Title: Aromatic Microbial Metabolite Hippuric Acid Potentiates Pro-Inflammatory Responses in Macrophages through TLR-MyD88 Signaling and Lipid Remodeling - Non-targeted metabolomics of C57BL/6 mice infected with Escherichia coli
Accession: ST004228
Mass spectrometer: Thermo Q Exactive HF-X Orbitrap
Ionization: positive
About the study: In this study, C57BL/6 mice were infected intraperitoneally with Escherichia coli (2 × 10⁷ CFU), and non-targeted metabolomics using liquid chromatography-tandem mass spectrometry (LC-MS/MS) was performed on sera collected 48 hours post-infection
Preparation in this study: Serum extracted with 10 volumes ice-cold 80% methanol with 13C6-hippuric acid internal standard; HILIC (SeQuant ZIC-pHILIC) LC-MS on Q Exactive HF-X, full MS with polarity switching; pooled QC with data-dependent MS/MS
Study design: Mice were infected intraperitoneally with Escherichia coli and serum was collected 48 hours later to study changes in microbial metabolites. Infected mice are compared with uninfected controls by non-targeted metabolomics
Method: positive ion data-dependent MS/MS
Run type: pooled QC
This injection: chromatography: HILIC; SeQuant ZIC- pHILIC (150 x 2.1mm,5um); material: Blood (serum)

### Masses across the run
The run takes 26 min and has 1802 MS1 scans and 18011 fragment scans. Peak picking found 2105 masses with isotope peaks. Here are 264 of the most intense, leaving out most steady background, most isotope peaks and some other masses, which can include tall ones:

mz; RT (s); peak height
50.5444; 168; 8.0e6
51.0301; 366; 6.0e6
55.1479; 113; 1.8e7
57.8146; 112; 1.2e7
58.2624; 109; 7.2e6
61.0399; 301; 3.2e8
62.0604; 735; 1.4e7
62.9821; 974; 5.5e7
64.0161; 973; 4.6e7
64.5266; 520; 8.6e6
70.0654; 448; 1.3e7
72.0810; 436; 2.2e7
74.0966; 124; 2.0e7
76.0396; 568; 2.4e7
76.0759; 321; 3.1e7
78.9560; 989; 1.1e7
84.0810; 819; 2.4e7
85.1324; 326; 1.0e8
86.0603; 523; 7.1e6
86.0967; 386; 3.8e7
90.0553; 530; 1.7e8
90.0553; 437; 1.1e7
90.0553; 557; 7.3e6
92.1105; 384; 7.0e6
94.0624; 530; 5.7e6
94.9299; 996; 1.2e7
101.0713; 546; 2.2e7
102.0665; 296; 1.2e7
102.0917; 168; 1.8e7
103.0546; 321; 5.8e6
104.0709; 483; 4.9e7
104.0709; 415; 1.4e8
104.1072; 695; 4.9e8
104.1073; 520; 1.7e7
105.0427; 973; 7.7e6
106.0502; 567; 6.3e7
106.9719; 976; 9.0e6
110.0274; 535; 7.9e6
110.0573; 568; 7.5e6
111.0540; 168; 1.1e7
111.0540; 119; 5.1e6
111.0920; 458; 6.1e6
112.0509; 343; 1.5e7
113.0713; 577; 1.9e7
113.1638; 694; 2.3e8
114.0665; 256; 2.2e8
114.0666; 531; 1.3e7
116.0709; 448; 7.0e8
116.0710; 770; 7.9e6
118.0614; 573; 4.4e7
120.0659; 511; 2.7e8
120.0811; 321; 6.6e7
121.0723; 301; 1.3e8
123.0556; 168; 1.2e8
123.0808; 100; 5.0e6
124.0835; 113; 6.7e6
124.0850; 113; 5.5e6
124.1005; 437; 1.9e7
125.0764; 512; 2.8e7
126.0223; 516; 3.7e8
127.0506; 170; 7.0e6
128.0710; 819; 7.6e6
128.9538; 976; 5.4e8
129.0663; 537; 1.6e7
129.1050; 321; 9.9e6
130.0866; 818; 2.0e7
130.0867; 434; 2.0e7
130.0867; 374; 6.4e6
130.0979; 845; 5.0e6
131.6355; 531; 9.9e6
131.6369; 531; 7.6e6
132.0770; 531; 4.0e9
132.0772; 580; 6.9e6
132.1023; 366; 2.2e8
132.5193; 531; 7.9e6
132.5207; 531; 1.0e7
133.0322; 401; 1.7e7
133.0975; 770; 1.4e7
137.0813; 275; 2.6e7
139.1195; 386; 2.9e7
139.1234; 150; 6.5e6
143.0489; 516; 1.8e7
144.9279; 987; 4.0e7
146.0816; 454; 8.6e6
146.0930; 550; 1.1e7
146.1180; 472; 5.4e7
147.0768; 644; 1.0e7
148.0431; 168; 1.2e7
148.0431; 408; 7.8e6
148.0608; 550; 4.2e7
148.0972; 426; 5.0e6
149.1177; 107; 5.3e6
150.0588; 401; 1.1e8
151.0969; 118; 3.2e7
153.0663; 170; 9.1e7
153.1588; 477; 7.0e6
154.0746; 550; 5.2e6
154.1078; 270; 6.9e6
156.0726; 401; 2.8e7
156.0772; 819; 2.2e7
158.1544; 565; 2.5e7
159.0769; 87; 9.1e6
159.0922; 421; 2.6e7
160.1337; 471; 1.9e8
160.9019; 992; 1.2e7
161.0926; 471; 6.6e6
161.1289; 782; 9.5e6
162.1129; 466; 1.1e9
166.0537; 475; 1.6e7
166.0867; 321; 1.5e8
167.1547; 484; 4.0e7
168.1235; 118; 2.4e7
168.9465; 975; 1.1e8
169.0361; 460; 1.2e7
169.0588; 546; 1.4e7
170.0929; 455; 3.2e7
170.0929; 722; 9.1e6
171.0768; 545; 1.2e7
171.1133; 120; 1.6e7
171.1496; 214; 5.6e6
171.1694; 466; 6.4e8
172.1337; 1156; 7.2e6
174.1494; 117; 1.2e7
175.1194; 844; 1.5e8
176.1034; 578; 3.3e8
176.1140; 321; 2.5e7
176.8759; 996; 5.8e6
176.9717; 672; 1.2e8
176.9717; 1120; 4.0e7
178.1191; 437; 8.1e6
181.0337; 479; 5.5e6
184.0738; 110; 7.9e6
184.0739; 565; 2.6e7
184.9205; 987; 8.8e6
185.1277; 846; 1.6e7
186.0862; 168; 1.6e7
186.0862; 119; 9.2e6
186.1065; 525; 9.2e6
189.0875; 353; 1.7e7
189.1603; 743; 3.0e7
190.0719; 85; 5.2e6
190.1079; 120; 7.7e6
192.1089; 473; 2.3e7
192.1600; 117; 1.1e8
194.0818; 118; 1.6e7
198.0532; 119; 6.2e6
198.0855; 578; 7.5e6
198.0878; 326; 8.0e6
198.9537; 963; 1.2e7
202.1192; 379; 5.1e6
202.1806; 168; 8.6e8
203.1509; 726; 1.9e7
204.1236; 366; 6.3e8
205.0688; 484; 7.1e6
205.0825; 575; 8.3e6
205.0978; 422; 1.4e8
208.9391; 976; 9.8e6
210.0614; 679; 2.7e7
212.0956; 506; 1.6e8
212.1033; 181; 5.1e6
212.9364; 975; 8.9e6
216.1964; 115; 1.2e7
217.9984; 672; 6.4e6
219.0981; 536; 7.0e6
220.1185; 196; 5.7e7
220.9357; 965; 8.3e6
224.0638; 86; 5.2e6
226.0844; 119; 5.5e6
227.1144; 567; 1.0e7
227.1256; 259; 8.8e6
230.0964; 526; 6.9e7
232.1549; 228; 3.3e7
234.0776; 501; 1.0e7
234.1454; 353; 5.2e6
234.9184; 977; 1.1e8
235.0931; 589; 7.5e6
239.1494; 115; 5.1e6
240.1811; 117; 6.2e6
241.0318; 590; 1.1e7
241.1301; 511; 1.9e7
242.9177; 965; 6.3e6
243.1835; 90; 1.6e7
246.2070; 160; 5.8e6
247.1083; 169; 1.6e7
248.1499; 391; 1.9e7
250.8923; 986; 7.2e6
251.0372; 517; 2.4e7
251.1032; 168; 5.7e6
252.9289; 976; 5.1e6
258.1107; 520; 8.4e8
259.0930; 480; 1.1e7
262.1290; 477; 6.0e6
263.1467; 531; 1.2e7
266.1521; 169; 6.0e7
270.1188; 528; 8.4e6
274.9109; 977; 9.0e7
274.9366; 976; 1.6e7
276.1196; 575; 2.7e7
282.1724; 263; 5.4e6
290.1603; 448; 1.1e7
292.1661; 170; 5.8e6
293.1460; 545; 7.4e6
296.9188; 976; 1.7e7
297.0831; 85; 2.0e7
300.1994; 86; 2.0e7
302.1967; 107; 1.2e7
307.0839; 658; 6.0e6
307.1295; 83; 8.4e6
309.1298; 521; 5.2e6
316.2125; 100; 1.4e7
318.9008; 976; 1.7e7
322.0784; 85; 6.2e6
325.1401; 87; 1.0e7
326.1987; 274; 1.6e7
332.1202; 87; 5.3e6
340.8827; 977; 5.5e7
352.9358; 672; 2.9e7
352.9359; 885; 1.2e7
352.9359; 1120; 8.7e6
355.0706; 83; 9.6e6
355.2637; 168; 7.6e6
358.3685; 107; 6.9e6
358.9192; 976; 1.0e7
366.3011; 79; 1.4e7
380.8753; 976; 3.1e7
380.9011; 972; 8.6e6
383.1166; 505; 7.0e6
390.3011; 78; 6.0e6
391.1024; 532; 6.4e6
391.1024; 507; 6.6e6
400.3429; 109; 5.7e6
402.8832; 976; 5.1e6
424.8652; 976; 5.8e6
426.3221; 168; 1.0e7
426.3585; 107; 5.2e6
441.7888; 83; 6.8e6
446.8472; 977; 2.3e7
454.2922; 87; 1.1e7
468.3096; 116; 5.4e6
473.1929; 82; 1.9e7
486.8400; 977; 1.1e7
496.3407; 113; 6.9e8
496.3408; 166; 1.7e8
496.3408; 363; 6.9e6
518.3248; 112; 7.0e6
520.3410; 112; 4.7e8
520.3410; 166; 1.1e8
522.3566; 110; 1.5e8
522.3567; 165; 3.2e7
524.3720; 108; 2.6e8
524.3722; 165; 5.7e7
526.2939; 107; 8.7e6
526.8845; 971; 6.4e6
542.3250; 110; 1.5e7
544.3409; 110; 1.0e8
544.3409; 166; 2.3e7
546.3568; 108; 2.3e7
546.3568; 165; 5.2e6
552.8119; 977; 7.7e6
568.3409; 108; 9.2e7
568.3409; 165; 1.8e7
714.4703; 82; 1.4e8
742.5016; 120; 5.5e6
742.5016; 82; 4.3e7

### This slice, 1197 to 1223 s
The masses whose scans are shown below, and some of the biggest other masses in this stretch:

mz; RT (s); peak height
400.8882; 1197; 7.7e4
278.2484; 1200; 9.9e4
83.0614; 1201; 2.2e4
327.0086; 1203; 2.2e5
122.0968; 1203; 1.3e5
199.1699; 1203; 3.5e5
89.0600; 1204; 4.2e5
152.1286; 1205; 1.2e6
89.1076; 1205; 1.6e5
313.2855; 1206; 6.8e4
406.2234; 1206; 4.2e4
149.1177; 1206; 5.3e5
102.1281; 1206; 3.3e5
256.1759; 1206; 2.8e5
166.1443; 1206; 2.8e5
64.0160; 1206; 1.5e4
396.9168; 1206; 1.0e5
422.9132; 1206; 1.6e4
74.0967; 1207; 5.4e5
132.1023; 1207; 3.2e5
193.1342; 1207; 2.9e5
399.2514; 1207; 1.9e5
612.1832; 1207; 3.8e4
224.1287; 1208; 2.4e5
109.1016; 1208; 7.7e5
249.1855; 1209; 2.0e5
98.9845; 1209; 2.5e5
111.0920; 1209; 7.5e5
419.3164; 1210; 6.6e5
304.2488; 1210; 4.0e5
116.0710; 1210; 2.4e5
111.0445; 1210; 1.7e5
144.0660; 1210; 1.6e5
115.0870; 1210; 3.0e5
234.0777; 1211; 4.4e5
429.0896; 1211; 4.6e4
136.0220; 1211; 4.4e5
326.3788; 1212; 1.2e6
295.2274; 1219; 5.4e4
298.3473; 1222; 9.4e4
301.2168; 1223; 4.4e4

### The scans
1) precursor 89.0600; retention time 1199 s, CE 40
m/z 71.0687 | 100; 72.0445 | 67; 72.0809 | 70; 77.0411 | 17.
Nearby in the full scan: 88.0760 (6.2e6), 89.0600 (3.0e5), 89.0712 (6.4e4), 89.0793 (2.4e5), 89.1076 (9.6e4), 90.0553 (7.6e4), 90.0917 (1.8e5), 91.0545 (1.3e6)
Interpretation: Ion formula probably C4H9O2+. Possibly formed in the source. The spectrum may be mixed.

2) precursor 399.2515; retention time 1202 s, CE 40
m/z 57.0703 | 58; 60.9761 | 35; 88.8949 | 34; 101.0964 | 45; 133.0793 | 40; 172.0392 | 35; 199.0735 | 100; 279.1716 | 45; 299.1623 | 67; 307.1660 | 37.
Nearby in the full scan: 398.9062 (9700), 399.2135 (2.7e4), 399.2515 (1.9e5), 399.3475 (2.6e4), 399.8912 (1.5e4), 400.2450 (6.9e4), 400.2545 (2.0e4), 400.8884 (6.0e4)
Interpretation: [M+H]+ of C18H39O7P; best candidate, uncertain: Tri(butoxyethyl)phosphate, CCCCOCCOP(=O)(OCCOCCCC)OCCOCCCC.
Peaks: 57.0703 C4H9+; 101.0964 C6H13O+; 199.0735 C6H16O5P+; 299.1623 C12H28O6P+
Possible structures for C18H39O7P [M+H]+ (probability): Tri(butoxyethyl)phosphate, CCCCOCCOP(=O)(OCCOCCCC)OCCOCCCC, p=0.66; tris[1-(2-methylpropoxy)ethyl] phosphate, CC(C)COC(C)OP(=O)(OC(C)OCC(C)C)OC(C)OCC(C)C, p=0.05; something else, p=0.29

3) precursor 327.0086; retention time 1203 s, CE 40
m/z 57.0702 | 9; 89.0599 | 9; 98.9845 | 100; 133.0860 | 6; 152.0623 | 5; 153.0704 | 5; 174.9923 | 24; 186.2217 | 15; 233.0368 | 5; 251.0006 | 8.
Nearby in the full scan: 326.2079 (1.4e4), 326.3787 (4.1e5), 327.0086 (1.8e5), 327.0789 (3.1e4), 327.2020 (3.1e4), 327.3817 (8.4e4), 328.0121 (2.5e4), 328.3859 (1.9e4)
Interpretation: Ion formula probably C9H19Cl3O4P+. Likely class: Organic phosphoric acids and derivatives.
Peaks: 57.0702 C4H9+

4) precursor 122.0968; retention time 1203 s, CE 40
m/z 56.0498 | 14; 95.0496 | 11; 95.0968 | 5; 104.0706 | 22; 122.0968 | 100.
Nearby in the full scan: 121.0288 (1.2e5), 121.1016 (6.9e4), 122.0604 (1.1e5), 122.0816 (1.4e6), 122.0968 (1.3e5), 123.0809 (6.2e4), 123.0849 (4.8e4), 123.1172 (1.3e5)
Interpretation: C8H12N+; most likely C8H11N as [M+H]+. No structure assigned. The spectrum may be mixed.

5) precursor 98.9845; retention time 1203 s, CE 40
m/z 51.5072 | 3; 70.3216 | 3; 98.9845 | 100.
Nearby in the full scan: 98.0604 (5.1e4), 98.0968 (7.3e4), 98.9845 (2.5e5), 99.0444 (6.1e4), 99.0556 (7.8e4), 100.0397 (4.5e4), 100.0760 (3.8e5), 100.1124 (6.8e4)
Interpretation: Ion formula probably H4O4P+. Possibly formed in the source.

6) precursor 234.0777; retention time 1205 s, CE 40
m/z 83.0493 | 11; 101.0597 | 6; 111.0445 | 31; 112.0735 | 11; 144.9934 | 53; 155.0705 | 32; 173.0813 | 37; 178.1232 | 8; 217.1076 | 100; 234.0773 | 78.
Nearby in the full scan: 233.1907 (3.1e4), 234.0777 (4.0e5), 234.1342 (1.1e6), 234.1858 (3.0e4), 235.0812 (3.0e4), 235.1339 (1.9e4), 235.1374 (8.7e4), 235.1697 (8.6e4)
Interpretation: Ion formula probably C7H17NNaO4S+. The spectrum may be mixed.

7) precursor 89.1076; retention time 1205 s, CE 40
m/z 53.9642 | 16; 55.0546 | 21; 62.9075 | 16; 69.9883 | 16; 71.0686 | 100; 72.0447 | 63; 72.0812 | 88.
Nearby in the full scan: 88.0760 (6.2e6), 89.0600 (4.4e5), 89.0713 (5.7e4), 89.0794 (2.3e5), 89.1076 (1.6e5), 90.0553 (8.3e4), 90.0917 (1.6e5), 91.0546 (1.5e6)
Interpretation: Ion formula probably C4H13N2+. The spectrum may be mixed.

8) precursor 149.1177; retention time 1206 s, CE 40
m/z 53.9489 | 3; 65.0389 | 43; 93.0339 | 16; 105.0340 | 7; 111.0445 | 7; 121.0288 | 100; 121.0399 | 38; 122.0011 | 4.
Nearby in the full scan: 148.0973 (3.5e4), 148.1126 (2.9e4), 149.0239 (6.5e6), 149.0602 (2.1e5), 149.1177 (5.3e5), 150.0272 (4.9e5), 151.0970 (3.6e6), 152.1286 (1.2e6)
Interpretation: Ion formula probably C7H17O3+. The spectrum may be mixed.

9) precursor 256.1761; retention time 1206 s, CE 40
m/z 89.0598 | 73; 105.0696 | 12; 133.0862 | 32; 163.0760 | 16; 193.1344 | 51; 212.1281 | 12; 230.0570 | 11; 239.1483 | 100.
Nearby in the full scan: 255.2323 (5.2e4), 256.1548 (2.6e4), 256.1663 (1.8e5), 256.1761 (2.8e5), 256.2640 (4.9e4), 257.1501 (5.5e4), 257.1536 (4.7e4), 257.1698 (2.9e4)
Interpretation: Ion formula probably C10H26NO6+. This spectrum alone may not be enough to confirm it. The spectrum may be mixed.

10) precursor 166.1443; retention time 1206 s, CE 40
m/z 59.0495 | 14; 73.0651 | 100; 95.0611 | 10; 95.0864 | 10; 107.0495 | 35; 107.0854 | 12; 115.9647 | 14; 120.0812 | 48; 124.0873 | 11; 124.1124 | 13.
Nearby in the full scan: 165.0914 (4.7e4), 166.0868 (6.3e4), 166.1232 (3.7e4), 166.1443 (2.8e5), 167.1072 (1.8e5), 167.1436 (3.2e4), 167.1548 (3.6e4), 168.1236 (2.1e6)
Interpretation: C7H20NO3+; most likely C7H16O3 as [M+NH4]+. No structure assigned.

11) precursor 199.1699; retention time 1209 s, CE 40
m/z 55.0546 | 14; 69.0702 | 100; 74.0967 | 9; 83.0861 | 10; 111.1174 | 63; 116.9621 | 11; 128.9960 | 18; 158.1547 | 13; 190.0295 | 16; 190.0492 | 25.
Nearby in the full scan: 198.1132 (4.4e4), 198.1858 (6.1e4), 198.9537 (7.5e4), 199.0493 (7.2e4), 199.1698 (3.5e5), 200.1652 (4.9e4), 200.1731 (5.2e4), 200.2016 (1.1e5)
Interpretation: The ion is C12H23O2+.
Peaks: 55.0546 C4H7+; 69.0702 C5H9+; 83.0861 C6H11+; 111.1174 C8H15+ (C4H8O2 lost)

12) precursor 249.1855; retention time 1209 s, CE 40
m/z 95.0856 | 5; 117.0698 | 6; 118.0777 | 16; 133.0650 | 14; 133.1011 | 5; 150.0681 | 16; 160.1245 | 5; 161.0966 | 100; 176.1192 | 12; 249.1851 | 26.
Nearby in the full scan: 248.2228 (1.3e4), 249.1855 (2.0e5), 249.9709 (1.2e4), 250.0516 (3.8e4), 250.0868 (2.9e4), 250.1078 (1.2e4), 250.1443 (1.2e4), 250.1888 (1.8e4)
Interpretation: The ion is C16H25O2+.
Peaks: 95.0856 C7H11+; 117.0698 C9H9+; 118.0777 C9H10+•; 133.0650 C9H9O+; 133.1011 C10H13+; 150.0681 C9H10O2+•; 161.0966 C11H13O+ (C5H12O lost); 176.1192 C12H16O+•; 249.1851 precursor

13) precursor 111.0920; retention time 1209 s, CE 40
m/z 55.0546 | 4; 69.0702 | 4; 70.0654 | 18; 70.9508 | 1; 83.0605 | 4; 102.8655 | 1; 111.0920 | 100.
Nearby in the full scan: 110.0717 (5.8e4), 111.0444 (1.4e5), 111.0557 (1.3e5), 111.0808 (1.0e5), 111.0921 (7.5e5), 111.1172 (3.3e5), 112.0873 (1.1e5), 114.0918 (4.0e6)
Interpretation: The ion is C6H11N2+.
Peaks: 55.0546 C4H7+ (C2H4N2 lost); 69.0702 C5H9+ (CH2N2 lost); 70.0654 C4H8N+ (C2H3N lost); 83.0605 C4H7N2+ (C2H4 lost); 111.0920 precursor

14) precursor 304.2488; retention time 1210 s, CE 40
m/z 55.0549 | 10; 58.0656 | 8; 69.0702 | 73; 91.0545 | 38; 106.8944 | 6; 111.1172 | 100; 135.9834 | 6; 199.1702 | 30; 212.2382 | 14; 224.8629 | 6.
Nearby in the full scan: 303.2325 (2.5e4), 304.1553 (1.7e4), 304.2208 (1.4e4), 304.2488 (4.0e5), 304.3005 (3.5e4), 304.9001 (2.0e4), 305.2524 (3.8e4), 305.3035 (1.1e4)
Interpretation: The ion is C16H34NO4+. Likely class: Carboxylic acids and derivatives.
Peaks: 55.0549 C4H7+; 69.0702 C5H9+; 91.0545 C7H7+; 111.1172 C8H15+; 199.1702 C12H23O2+; 212.2382 C14H30N+ (C2H4O4 lost)

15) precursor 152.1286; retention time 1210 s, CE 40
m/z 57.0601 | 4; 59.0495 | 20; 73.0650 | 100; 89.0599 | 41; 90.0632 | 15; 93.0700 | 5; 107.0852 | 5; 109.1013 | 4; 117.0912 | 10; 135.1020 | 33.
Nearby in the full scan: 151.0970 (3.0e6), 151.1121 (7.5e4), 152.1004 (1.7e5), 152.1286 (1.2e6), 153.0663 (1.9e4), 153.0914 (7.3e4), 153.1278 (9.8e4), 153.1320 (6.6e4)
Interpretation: C6H18NO3+; most likely C6H14O3 as [M+NH4]+. No structure assigned.
Peaks: 59.0495 C3H7O+; 73.0650 C4H9O+; 89.0599 C4H9O2+; 117.0912 C6H13O2+ (H2O + NH3 lost); 135.1020 C6H15O3+ (NH3 lost)
Possible structures for C6H14O3 [M+NH4]+ (probability): 2-(2-Ethoxyethoxy)ethanol, CCOCCOCCO, p=0.60; something else, p=0.40

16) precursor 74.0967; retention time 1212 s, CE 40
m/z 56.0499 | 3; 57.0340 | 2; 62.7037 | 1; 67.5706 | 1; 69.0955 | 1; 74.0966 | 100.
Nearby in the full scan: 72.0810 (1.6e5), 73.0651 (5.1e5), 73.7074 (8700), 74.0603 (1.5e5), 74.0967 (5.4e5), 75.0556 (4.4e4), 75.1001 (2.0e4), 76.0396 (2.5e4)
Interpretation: The ion is C4H12N+.

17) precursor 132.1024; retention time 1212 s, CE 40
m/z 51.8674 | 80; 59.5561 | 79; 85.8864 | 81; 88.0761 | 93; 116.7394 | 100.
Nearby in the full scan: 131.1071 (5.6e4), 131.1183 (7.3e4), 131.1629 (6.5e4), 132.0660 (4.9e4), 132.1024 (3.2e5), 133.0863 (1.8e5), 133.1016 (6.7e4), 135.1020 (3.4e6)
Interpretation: The ion is C6H14NO2+. A better scan would help confirm this. Much of the strong signal is not assigned to this ion.

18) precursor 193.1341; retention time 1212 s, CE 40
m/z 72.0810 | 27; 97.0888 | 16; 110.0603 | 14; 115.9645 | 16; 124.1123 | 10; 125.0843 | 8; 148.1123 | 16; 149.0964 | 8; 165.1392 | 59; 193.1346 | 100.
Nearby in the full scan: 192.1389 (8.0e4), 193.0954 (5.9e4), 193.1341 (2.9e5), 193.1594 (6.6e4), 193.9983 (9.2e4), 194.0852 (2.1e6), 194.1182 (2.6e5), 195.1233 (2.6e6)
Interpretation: The ion is C11H17N2O+.
Peaks: 72.0810 C4H10N+; 110.0603 C6H8NO+ (C5H9N lost); 124.1123 C8H14N+ (C3H3NO lost); 148.1123 C10H14N+ (CH3NO lost); 149.0964 C10H13O+ (CH4N2 lost); 165.1392 C10H17N2+ (CO lost); 193.1346 precursor

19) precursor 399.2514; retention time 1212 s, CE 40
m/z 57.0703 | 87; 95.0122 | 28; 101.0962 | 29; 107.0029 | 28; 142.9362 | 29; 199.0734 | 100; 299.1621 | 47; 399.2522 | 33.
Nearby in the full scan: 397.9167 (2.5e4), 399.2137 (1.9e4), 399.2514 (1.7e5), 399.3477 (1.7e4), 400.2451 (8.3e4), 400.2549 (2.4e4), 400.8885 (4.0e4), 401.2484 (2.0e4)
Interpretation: Tri(butoxyethyl)phosphate, CCCCOCCOP(=O)(OCCOCCCC)OCCOCCCC or a close isomer (C18H39O7P, [M+H]+). Likely class: Organic phosphoric acids and derivatives.
Peaks: 57.0703 C4H9+; 95.0122 C5H3O2+; 101.0962 C6H13O+; 199.0734 C6H16O5P+; 299.1621 C12H28O6P+; 399.2522 precursor
Possible structures for C18H39O7P [M+H]+ (probability): Tri(butoxyethyl)phosphate, CCCCOCCOP(=O)(OCCOCCCC)OCCOCCCC, p=0.40; tris[2-(2-methylpropoxy)ethyl] phosphate, CC(C)COCCOP(=O)(OCCOCC(C)C)OCCOCC(C)C, p=0.04; something else, p=0.56

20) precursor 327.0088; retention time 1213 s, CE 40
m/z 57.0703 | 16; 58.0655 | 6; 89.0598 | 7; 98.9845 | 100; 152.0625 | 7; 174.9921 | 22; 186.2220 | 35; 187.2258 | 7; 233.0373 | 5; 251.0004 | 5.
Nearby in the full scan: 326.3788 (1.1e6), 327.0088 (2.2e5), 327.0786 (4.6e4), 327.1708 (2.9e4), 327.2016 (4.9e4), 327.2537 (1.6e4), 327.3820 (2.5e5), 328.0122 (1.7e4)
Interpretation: The ion is C9H19Cl3O4P+.
Peaks: 57.0703 C4H9+
Possible structures for C9H18Cl3O4P [M+H]+ (probability): Tris(1-chloro-2-propyl)phosphate, CC(CCl)OP(=O)(OC(C)CCl)OC(C)CCl, p=0.28; bis(1-chloropropan-2-yl) 2-chloropropyl phosphate, CC(Cl)COP(=O)(OC(C)CCl)OC(C)CCl, p=0.05; Tris(2-chloropropyl) phosphate, CC(Cl)COP(=O)(OCC(C)Cl)OCC(C)Cl, p=0.04; something else, p=0.63

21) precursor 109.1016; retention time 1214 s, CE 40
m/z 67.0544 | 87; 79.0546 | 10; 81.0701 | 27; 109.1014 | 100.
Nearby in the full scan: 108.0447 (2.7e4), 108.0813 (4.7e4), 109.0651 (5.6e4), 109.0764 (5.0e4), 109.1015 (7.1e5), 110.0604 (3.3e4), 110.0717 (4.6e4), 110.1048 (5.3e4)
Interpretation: The ion is C8H13+.
Peaks: 67.0544 C5H7+ (C3H6 lost); 79.0546 C6H7+ (C2H6 lost); 81.0701 C6H9+ (C2H4 lost); 109.1014 precursor

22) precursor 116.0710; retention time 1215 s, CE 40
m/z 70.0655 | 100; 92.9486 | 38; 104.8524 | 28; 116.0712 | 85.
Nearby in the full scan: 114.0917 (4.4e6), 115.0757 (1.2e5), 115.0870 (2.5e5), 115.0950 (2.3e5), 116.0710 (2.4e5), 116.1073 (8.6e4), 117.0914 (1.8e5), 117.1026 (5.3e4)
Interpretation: C5H10NO2+; most likely C5H9NO2 as [M+H]+. No structure assigned. Likely class: Carboxylic acids and derivatives.
Peaks: 70.0655 C4H8N+ (CH2O2 lost); 116.0712 precursor
Possible structures for C5H9NO2 [M+H]+ (probability): Proline, O=C(O)C1CCCN1, p=0.36; Allylglycine, C=CCC(N)C(=O)O, p=0.04; something else, p=0.60

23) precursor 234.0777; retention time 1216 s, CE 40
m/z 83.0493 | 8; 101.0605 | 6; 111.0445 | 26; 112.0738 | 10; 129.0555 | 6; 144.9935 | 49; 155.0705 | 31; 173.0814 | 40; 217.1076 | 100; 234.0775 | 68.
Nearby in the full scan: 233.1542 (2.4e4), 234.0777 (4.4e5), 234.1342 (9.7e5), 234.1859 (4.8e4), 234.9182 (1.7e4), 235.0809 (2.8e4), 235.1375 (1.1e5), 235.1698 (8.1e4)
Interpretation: Ion formula probably C7H17NNaO4S+. The spectrum may be mixed.

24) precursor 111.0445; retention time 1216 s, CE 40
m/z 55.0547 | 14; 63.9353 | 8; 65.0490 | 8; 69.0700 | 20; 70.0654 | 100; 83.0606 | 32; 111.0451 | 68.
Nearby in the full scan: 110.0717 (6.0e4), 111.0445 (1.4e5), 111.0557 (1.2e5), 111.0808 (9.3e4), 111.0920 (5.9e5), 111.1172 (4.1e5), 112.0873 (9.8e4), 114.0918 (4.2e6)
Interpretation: Low-mass fragments fit 55.0547 C4H7+. The spectrum may be mixed.

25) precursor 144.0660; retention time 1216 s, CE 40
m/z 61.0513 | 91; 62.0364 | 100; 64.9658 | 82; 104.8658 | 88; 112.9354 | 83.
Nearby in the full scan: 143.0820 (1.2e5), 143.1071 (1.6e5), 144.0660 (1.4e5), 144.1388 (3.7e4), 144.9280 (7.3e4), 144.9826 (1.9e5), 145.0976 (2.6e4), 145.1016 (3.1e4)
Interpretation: The ion is C6H10NO3+.

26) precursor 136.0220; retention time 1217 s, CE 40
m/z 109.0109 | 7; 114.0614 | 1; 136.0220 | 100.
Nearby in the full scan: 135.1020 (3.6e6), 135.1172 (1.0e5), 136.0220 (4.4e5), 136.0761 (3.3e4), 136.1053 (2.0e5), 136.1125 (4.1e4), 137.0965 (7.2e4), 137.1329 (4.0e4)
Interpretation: The ion is C7H6NS+. A better scan would help confirm this.
Peaks: 109.0109 C6H5S+ (HCN lost); 136.0220 precursor

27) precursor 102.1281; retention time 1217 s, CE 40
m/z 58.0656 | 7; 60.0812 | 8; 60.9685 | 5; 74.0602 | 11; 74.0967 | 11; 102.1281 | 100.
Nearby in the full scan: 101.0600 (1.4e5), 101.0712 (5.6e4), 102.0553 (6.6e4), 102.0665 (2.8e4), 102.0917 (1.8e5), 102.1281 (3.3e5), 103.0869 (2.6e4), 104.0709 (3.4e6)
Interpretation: The ion is C6H16N+. Likely class: Organonitrogen compounds.
Peaks: 58.0656 C3H8N+ (C3H8 lost); 60.0812 C3H10N+ (C3H6 lost); 74.0967 C4H12N+ (C2H4 lost); 102.1281 precursor

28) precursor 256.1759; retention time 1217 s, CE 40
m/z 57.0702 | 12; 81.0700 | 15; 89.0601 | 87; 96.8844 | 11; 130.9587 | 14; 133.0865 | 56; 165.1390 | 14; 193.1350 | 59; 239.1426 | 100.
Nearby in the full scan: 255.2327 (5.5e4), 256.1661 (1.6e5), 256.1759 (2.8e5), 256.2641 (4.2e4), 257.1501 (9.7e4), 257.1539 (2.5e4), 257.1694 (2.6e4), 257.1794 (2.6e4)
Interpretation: The ion is C10H26NO6+. A better scan would help confirm this.

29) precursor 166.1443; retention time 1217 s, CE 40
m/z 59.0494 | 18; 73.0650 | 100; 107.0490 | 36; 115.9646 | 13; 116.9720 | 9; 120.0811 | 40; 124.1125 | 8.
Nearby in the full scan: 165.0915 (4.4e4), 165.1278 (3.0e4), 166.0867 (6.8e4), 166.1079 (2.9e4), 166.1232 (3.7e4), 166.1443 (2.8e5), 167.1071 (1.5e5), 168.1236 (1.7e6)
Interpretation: C7H20NO3+; most likely C7H16O3 as [M+NH4]+. No structure assigned. Likely class: Organooxygen compounds.
Peaks: 59.0494 C3H7O+; 73.0650 C4H9O+
Possible structures for C7H16O3 [M+NH4]+ (probability): 1-(1-methoxypropan-2-yloxy)propan-2-ol, COCC(C)OCC(C)O, p=0.13; 1-(2-methoxypropoxy)propan-2-ol, COC(C)COCC(C)O, p=0.04; 2-(1-methoxypropan-2-yloxy)propan-1-ol, COCC(C)OC(C)CO, p=0.04; 1-ethoxy-2-(2-methoxyethoxy)ethane, CCOCCOCCOC, p=0.03; something else, p=0.76

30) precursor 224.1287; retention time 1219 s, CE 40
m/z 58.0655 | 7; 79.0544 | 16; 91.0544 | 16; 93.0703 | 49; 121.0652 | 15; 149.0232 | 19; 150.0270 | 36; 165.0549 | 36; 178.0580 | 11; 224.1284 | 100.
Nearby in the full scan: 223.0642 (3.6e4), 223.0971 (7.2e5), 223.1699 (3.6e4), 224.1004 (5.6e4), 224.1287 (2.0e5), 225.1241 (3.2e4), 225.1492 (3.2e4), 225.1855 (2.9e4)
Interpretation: The ion is C12H18NO3+.
Peaks: 58.0655 C3H8N+; 79.0544 C6H7+; 91.0544 C7H7+; 93.0703 C7H9+; 121.0652 C8H9O+; 165.0549 C9H9O3+ (C3H9N lost); 224.1284 precursor
Possible structures for C12H18NO3 [M]+ (probability): tyrosine betaine, C[N+](C)(C)C(Cc1ccc(O)cc1)C(=O)O, p=0.10; C[N+](C)(C)CC(OC(=O)O)c1ccccc1 (in silico), p=0.05; something else, p=0.85

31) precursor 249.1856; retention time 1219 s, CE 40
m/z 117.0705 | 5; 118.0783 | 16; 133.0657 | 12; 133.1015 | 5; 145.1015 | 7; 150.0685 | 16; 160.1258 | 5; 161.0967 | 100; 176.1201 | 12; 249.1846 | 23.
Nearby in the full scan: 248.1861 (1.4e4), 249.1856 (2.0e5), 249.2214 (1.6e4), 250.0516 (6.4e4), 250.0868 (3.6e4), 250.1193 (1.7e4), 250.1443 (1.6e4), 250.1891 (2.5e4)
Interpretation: The ion is C16H25O2+.
Peaks: 117.0705 C9H9+; 118.0783 C9H10+•; 133.0657 C9H9O+; 133.1015 C10H13+; 145.1015 C11H13+; 150.0685 C9H10O2+•; 161.0967 C11H13O+ (C5H12O lost); 176.1201 C12H16O+•; 249.1846 precursor

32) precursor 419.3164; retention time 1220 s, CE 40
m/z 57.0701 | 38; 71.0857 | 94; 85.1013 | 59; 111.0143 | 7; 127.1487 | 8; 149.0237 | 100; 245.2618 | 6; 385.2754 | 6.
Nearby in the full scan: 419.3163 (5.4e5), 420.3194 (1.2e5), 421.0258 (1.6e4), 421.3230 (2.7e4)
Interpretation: C26H43O4+; most likely C26H42O4 as [M+H]+. No structure assigned. Likely class: Benzene and substituted derivatives.
Peaks: 57.0701 C4H9+; 71.0857 C5H11+; 85.1013 C6H13+; 127.1487 C9H19+; 149.0237 C8H5O3+; 385.2754 C25H37O3+

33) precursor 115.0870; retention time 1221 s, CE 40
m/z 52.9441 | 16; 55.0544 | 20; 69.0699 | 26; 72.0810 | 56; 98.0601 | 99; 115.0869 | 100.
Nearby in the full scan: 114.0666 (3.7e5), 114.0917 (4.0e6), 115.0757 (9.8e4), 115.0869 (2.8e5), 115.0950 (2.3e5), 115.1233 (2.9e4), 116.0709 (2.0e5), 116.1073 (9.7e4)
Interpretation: Neutral losses: NH3 to 98.0601, HNCO to 72.0810. Formula candidates: C5H11N2O+, score 0.94. If right, neutral C5H10N2O, [M+H]+. If C5H11N2O+: assigned product ions: 98.0601 C5H8NO+, 72.0810 C4H10N+, 55.0544 C4H7+. The spectrum may be mixed.

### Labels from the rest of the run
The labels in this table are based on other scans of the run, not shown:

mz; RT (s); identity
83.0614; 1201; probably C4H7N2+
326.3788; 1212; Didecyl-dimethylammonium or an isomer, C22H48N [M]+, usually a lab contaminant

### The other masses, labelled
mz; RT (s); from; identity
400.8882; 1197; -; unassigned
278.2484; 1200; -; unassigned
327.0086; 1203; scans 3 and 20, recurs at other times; tentatively C9H19Cl3O4P+ (perhaps background, or a peak's tail)
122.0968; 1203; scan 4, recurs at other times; probably C8H11N [M+H]+ (the spectrum may be mixed) (perhaps background, or a peak's tail)
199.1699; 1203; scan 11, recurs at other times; C12H23O2+ (perhaps background, or a peak's tail)
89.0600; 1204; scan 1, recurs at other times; tentatively C4H9O2+ (the spectrum may be mixed) (perhaps background, or a peak's tail)
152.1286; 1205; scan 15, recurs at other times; probably C6H14O3 [M+NH4]+ (perhaps background, or a peak's tail)
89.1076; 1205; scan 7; tentatively C4H13N2+ (the spectrum may be mixed)
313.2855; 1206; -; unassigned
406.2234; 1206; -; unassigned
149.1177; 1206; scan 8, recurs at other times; tentatively C7H17O3+ (the spectrum may be mixed) (perhaps background, or a peak's tail)
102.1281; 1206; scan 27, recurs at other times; C6H16N+ (perhaps background, or a peak's tail)
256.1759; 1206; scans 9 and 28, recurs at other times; tentatively C10H26NO6+ (the spectrum may be mixed) (perhaps background, or a peak's tail)
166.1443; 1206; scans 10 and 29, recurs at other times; probably C7H16O3 [M+NH4]+ (perhaps background, or a peak's tail)
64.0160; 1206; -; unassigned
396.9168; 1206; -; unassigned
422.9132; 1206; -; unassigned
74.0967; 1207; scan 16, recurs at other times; probably C4H12N+ (perhaps background, or a peak's tail)
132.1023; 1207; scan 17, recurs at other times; probably C6H14NO2+ (the spectrum may be mixed) (perhaps background, or a peak's tail)
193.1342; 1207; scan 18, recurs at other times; C11H17N2O+ (perhaps background, or a peak's tail)
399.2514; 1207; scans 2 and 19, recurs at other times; Tri(butoxyethyl)phosphate or an isomer, C18H39O7P [M+H]+, usually a lab contaminant (perhaps background, or a peak's tail)
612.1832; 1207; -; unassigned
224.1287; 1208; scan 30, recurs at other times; C12H18NO3+ (perhaps background, or a peak's tail)
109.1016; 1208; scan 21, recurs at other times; C8H13+ (perhaps background, or a peak's tail)
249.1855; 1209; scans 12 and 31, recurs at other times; C16H25O2+ (perhaps background, or a peak's tail)
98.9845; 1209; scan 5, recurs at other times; tentatively H4O4P+ (perhaps background, or a peak's tail)
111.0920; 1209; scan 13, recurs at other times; C6H11N2+ (perhaps background, or a peak's tail)
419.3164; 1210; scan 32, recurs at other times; probably C26H42O4 [M+H]+ (perhaps background, or a peak's tail)
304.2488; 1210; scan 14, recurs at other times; C16H34NO4+ (perhaps background, or a peak's tail)
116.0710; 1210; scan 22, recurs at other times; probably C5H9NO2 [M+H]+ (perhaps background, or a peak's tail)
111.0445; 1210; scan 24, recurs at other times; unassigned (perhaps background, or a peak's tail)
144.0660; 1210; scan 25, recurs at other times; probably C6H10NO3+ (perhaps background, or a peak's tail)
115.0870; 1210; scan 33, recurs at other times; unassigned (perhaps background, or a peak's tail)
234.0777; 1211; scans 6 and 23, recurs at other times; tentatively C7H17NNaO4S+ (the spectrum may be mixed) (perhaps background, or a peak's tail)
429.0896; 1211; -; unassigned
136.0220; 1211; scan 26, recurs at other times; probably C7H6NS+ (perhaps background, or a peak's tail)
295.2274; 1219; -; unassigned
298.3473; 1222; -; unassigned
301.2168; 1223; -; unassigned